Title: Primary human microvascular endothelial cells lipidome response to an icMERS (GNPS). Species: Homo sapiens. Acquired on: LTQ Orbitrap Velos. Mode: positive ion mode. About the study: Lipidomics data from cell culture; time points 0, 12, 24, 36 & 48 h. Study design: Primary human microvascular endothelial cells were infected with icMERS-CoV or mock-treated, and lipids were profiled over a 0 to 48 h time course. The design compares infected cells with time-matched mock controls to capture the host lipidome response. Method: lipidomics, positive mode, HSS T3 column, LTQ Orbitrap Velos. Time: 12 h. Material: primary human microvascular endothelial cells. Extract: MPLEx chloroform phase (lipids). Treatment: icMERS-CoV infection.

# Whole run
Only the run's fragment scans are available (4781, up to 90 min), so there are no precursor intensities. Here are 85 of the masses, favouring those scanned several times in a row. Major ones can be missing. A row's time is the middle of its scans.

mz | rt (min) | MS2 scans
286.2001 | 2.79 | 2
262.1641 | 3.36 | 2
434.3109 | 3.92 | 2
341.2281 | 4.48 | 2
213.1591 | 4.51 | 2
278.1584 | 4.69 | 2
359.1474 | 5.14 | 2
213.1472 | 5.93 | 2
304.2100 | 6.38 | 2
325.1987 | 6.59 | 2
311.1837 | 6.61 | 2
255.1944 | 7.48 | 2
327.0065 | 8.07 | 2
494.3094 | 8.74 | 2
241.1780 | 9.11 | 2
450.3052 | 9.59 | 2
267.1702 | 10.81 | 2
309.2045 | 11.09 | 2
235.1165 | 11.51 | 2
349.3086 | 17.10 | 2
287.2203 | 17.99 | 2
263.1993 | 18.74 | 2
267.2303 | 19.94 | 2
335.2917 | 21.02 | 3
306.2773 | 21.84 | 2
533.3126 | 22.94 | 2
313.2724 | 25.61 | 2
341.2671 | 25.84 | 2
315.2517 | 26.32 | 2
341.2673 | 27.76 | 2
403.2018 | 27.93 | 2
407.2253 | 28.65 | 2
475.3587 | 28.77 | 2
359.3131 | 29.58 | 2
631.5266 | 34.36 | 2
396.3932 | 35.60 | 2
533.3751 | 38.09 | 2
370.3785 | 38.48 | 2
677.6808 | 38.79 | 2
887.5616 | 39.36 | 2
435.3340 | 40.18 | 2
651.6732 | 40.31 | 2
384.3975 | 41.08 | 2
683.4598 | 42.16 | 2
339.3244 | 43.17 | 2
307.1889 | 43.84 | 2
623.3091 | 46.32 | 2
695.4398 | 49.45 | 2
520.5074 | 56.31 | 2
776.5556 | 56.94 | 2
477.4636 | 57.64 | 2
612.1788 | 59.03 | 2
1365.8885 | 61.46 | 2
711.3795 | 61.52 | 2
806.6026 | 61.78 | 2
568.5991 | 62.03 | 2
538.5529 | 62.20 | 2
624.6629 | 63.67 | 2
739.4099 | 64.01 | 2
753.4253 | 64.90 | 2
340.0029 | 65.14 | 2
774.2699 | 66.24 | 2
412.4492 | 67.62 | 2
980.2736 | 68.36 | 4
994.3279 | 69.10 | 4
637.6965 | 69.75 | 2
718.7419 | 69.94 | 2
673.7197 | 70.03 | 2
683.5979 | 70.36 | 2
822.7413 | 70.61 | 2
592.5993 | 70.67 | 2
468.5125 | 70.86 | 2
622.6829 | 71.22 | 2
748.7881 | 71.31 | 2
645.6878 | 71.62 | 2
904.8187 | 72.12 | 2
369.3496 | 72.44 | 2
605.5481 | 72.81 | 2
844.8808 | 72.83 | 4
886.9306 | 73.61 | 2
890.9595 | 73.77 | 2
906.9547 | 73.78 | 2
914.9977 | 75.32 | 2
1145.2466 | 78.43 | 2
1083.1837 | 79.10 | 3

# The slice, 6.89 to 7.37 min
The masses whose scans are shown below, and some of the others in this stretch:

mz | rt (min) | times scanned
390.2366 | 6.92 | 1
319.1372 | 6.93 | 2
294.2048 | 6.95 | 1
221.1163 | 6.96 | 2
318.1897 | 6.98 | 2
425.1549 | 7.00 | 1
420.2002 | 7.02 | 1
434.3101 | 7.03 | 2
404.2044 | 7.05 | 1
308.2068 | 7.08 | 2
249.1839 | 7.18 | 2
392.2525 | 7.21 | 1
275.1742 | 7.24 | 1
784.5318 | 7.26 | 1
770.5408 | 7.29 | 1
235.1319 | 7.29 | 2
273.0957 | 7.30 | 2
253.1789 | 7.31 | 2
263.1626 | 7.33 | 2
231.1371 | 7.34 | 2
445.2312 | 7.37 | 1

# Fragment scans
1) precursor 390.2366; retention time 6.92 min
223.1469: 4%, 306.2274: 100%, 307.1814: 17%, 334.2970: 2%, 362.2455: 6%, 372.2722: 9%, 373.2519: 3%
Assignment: Tentative composition C21H32N3O4+. A better scan would help confirm this.

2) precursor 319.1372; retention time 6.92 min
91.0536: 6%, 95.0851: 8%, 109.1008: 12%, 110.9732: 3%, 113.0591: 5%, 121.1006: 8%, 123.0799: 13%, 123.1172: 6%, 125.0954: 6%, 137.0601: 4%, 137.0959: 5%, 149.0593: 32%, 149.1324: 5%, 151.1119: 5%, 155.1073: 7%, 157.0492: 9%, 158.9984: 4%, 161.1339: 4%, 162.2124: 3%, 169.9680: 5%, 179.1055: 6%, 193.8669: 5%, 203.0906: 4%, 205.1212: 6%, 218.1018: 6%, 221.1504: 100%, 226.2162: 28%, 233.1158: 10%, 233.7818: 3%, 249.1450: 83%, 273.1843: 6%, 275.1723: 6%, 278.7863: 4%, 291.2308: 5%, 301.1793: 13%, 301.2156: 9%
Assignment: Small ions: 149.1324 C11H17+, 137.0959 C9H13O+, 123.1172 C9H15+, 121.1006 C9H13+, 109.1008 C8H13+, 95.0851 C7H11+, 91.0536 C7H7+. Formula: undetermined. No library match.

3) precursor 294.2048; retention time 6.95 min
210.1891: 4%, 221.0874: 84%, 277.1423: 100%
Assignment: Tentative composition C17H28NO3+. Much of the strong signal is not assigned to this ion.

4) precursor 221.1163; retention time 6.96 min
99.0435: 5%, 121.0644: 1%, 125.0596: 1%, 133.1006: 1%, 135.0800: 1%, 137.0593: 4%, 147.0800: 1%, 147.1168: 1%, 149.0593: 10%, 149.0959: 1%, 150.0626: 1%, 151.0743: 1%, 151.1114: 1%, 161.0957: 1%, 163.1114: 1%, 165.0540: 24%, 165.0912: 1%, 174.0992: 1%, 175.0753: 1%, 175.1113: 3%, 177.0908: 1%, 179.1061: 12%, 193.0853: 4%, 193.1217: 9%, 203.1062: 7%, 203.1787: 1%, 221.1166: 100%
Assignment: The ion is C13H17O3+. Estimated probability 1.00.
Peaks:
99.0435: C5H7O2+
137.0593: C8H9O2+
149.0593: C9H9O2+
151.1114: C10H15O+
165.0540: C9H9O3+
175.1113: C12H15O+
179.1061: C11H15O2+
193.0853: C11H13O3+
193.1217: C12H17O2+
203.1062: C13H15O2+
221.1166: C13H17O3+ (precursor)

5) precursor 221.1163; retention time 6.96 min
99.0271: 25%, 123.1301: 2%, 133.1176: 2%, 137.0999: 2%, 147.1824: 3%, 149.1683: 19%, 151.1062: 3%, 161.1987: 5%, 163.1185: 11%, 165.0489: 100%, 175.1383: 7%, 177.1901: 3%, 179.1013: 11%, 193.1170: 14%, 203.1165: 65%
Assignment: The ion is C13H17O3+. A better scan would help confirm this. Much of the strong signal is not assigned to this ion.

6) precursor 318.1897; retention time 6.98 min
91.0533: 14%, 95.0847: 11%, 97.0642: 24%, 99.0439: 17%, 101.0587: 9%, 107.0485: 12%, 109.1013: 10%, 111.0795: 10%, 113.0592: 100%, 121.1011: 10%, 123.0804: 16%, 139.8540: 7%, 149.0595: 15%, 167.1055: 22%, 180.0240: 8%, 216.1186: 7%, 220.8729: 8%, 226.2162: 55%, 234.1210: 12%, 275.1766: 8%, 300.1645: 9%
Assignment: Candidate ion formulas, none certain: C15H28NO6+, score 0.73. Under C15H28NO6+: fragment formulas: 167.1055 C10H15O2+, 149.0595 C9H9O2+, 123.0804 C8H11O+, 121.1011 C9H13+, 113.0592 C6H9O2+, 111.0795 C7H11O+, 109.1013 C8H13+, 107.0485 C7H7O+, 101.0587 C5H9O2+, 99.0439 C5H7O2+, 97.0642 C6H9O+, 95.0847 C7H11+, 91.0533 C7H7+. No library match.

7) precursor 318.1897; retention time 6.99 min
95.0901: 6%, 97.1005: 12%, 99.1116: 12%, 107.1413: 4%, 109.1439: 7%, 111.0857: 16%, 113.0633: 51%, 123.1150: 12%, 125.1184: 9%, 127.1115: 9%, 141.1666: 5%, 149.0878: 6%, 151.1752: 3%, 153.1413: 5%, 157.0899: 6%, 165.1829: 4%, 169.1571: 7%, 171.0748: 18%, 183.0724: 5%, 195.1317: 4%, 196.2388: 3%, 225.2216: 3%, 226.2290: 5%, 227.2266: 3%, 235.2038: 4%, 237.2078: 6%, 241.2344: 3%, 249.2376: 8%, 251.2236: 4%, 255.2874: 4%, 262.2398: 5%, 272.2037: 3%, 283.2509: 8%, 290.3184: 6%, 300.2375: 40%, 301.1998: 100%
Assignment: Small ions: 127.1115 C8H15O+, 97.1005 C7H13+. Formula: undetermined. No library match.

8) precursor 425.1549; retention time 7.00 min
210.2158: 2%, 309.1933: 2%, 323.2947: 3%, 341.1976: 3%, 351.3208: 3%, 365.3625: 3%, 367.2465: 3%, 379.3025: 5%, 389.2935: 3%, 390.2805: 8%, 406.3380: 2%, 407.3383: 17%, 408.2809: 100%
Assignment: Tentative composition C22H26NaO7+. Much of the strong signal is not assigned to this ion.

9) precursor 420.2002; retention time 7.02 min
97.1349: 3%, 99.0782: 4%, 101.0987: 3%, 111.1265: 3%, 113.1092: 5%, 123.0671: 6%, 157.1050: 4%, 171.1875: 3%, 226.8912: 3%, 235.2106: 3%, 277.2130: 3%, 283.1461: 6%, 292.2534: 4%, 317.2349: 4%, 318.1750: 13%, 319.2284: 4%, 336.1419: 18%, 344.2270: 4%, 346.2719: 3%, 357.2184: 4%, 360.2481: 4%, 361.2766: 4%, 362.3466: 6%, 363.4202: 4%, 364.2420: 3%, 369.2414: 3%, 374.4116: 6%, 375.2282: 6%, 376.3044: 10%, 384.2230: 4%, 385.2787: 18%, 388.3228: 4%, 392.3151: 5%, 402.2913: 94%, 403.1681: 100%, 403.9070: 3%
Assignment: Tentative composition C22H30NO7+.

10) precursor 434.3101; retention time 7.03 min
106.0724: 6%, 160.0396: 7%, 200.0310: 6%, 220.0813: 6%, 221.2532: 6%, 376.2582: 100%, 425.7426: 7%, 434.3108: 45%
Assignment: Formula: undetermined. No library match.

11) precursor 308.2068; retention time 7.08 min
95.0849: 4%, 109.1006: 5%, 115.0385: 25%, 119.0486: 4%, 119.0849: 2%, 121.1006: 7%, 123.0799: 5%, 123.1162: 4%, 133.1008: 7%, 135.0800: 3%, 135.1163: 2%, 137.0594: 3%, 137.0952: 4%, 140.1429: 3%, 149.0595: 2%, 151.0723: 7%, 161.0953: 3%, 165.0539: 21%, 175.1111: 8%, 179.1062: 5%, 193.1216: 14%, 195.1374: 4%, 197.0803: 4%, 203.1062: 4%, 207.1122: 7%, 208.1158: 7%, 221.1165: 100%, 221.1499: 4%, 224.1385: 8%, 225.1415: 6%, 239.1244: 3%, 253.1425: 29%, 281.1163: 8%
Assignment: Formula: undetermined. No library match.

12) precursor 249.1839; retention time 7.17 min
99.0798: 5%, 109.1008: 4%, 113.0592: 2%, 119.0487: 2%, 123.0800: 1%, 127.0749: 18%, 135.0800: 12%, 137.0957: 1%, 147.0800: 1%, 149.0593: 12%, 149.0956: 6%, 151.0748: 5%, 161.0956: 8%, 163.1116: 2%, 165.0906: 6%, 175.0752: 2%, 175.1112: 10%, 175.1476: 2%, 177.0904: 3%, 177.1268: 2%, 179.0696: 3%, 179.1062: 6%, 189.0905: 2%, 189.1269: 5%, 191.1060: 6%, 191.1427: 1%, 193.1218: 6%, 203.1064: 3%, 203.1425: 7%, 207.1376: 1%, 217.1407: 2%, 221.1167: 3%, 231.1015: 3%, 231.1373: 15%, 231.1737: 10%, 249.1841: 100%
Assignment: C16H25O2+; most likely C16H24O2 as [M+H]+. No structure assigned. Estimated probability 0.93.
Peaks:
99.0798: C6H11O+
109.1008: C8H13+
113.0592: C6H9O2+
119.0487: C8H7O+
123.0800: C8H11O+
127.0749: C7H11O2+
135.0800: C9H11O+
137.0957: C9H13O+
147.0800: C10H11O+
149.0593: C9H9O2+
149.0956: C10H13O+
151.0748: C9H11O2+
161.0956: C11H13O+
163.1116: C11H15O+
165.0906: C10H13O2+
175.1112: C12H15O+
175.1476: C13H19+
177.0904: C11H13O2+
177.1268: C12H17O+
179.1062: C11H15O2+
189.1269: C13H17O+
191.1060: C12H15O2+
191.1427: C13H19O+
193.1218: C12H17O2+
203.1425: C14H19O+
207.1376: C13H19O2+
231.1737: C16H23O+
249.1841: C16H25O2+ (precursor)

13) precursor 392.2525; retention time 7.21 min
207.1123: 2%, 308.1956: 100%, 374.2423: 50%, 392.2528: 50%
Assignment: C21H34N3O4+; most likely C21H33N3O4 as [M+H]+. No structure assigned. Estimated probability 0.99. Likely class: Benzene and substituted derivatives.
Structure candidates for C21H33N3O4 [M+H]+, most likely first:
CC(C)(C)C(=O)Nc1cc(NC(=O)C(C)(C)C)c(O)c(NC(=O)C(C)(C)C)c1 (in silico), p=4%
CC(C)CC(=O)Nc1cc(NC(=O)CC(C)C)c(O)c(NC(=O)CC(C)C)c1 (in silico), p=4%
CCCCC(=O)Nc1cc(NC(=O)CCCC)c(O)c(NC(=O)CCCC)c1 (in silico), p=3%
something else, p=89%
Peaks:
308.1956: C16H26N3O3+
374.2423: C21H32N3O3+
392.2528: C21H34N3O4+ (precursor)

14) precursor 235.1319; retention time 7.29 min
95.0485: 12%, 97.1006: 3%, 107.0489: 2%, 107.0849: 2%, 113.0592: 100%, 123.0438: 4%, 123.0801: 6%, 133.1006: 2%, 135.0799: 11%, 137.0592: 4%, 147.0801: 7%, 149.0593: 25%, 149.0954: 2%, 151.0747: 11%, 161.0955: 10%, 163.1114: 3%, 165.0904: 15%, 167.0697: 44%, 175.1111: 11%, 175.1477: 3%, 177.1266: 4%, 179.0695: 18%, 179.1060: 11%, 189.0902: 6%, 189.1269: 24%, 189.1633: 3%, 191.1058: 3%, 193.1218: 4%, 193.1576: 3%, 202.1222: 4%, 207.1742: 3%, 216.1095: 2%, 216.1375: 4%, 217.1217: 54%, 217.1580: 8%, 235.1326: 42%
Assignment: The ion is C14H19O3+. Estimated probability 1.00.
Peaks:
95.0485: C6H7O+
113.0592: C6H9O2+
123.0801: C8H11O+
135.0799: C9H11O+
147.0801: C10H11O+
149.0593: C9H9O2+
151.0747: C9H11O2+
161.0955: C11H13O+
165.0904: C10H13O2+
167.0697: C9H11O3+
175.1111: C12H15O+
179.0695: C10H11O3+
179.1060: C11H15O2+
189.0902: C12H13O2+
189.1269: C13H17O+
217.1217: C14H17O2+
235.1326: C14H19O3+ (precursor)

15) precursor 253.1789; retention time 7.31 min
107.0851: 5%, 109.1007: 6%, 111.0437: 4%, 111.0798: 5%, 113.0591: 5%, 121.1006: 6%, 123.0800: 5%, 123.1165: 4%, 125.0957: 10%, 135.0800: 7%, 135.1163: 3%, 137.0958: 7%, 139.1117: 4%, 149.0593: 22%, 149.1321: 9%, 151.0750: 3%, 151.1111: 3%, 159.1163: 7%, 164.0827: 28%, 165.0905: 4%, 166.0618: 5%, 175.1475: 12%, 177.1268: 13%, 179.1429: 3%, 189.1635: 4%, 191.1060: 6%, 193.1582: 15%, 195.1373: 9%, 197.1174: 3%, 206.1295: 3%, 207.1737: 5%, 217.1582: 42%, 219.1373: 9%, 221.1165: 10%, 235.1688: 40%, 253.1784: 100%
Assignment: C15H25O3+; most likely C15H24O3 as [M+H]+. No structure assigned. Estimated probability 0.96.
Peaks:
107.0851: C8H11+
109.1007: C8H13+
111.0437: C6H7O2+
111.0798: C7H11O+
113.0591: C6H9O2+
121.1006: C9H13+
123.0800: C8H11O+
123.1165: C9H15+
125.0957: C8H13O+
135.0800: C9H11O+
135.1163: C10H15+
137.0958: C9H13O+
139.1117: C9H15O+
149.1321: C11H17+
151.0750: C9H11O2+
151.1111: C10H15O+
159.1163: C12H15+
164.0827: C10H12O2+•
165.0905: C10H13O2+
175.1475: C13H19+
177.1268: C12H17O+
179.1429: C12H19O+
189.1635: C14H21+
191.1060: C12H15O2+
193.1582: C13H21O+
195.1373: C12H19O2+
197.1174: C11H17O3+
207.1737: C14H23O+
217.1582: C15H21O+
219.1373: C14H19O2+
235.1688: C15H23O2+
253.1784: C15H25O3+ (precursor)

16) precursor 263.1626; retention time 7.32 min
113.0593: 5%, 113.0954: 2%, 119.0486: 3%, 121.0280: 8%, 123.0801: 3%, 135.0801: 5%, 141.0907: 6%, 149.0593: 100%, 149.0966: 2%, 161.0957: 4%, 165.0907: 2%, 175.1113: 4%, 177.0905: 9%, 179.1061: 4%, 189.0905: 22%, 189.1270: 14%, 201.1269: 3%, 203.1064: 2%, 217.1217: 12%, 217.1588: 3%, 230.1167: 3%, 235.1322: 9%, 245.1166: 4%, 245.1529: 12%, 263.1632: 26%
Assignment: C16H23O3+; most likely C16H22O3 as [M+H]+. No structure assigned. Estimated probability 0.88.
Peaks:
113.0593: C6H9O2+
121.0280: C7H5O2+
135.0801: C9H11O+
141.0907: C8H13O2+
149.0593: C9H9O2+
175.1113: C12H15O+
177.0905: C11H13O2+
189.0905: C12H13O2+
189.1270: C13H17O+
217.1217: C14H17O2+
235.1322: C14H19O3+
245.1529: C16H21O2+
263.1632: C16H23O3+ (precursor)

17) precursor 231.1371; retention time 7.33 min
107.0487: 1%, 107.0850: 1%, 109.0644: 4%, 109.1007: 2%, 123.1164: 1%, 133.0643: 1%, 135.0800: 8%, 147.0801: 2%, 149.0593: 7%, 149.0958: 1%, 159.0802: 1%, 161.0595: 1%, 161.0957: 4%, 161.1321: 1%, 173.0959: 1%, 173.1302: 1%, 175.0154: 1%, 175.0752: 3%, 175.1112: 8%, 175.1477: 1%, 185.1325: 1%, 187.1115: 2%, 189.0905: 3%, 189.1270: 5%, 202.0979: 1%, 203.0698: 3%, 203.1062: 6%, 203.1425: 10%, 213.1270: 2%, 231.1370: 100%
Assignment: The ion is C15H19O2+. Estimated probability 0.99.
Peaks:
107.0487: C7H7O+
107.0850: C8H11+
109.0644: C7H9O+
109.1007: C8H13+
123.1164: C9H15+
133.0643: C9H9O+
135.0800: C9H11O+
147.0801: C10H11O+
149.0593: C9H9O2+
149.0958: C10H13O+
159.0802: C11H11O+
161.0595: C10H9O2+
161.0957: C11H13O+
161.1321: C12H17+
173.0959: C12H13O+
175.0752: C11H11O2+
175.1112: C12H15O+
175.1477: C13H19+
185.1325: C14H17+
187.1115: C13H15O+
189.0905: C12H13O2+
189.1270: C13H17O+
203.1062: C13H15O2+
203.1425: C14H19O+
213.1270: C15H17O+
231.1370: C15H19O2+ (precursor)

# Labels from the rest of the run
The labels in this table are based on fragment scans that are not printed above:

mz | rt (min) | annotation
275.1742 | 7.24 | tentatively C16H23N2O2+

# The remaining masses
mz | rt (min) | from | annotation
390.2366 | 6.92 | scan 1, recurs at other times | tentatively C21H32N3O4+ (perhaps background, or a peak's tail)
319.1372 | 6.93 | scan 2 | unknown
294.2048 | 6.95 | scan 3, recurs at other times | tentatively C17H28NO3+ (the spectrum may be mixed) (perhaps background, or a peak's tail)
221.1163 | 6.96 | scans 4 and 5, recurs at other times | C13H17O3+ (perhaps background, or a peak's tail)
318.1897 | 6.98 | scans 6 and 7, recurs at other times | unknown (perhaps background, or a peak's tail)
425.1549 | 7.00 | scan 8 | tentatively C22H26NaO7+ (the spectrum may be mixed)
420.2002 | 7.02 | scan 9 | tentatively C22H30NO7+
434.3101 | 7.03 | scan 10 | unknown
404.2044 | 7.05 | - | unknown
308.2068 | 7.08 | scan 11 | unknown
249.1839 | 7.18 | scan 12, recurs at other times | probably C16H24O2 [M+H]+ (perhaps background, or a peak's tail)
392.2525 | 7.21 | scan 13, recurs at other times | probably C21H33N3O4 [M+H]+ (perhaps background, or a peak's tail)
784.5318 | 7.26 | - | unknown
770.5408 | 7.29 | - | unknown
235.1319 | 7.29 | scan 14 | C14H19O3+
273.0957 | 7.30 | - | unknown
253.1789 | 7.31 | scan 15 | probably C15H24O3 [M+H]+
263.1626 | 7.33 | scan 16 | probably C16H22O3 [M+H]+
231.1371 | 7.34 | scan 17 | C15H19O2+
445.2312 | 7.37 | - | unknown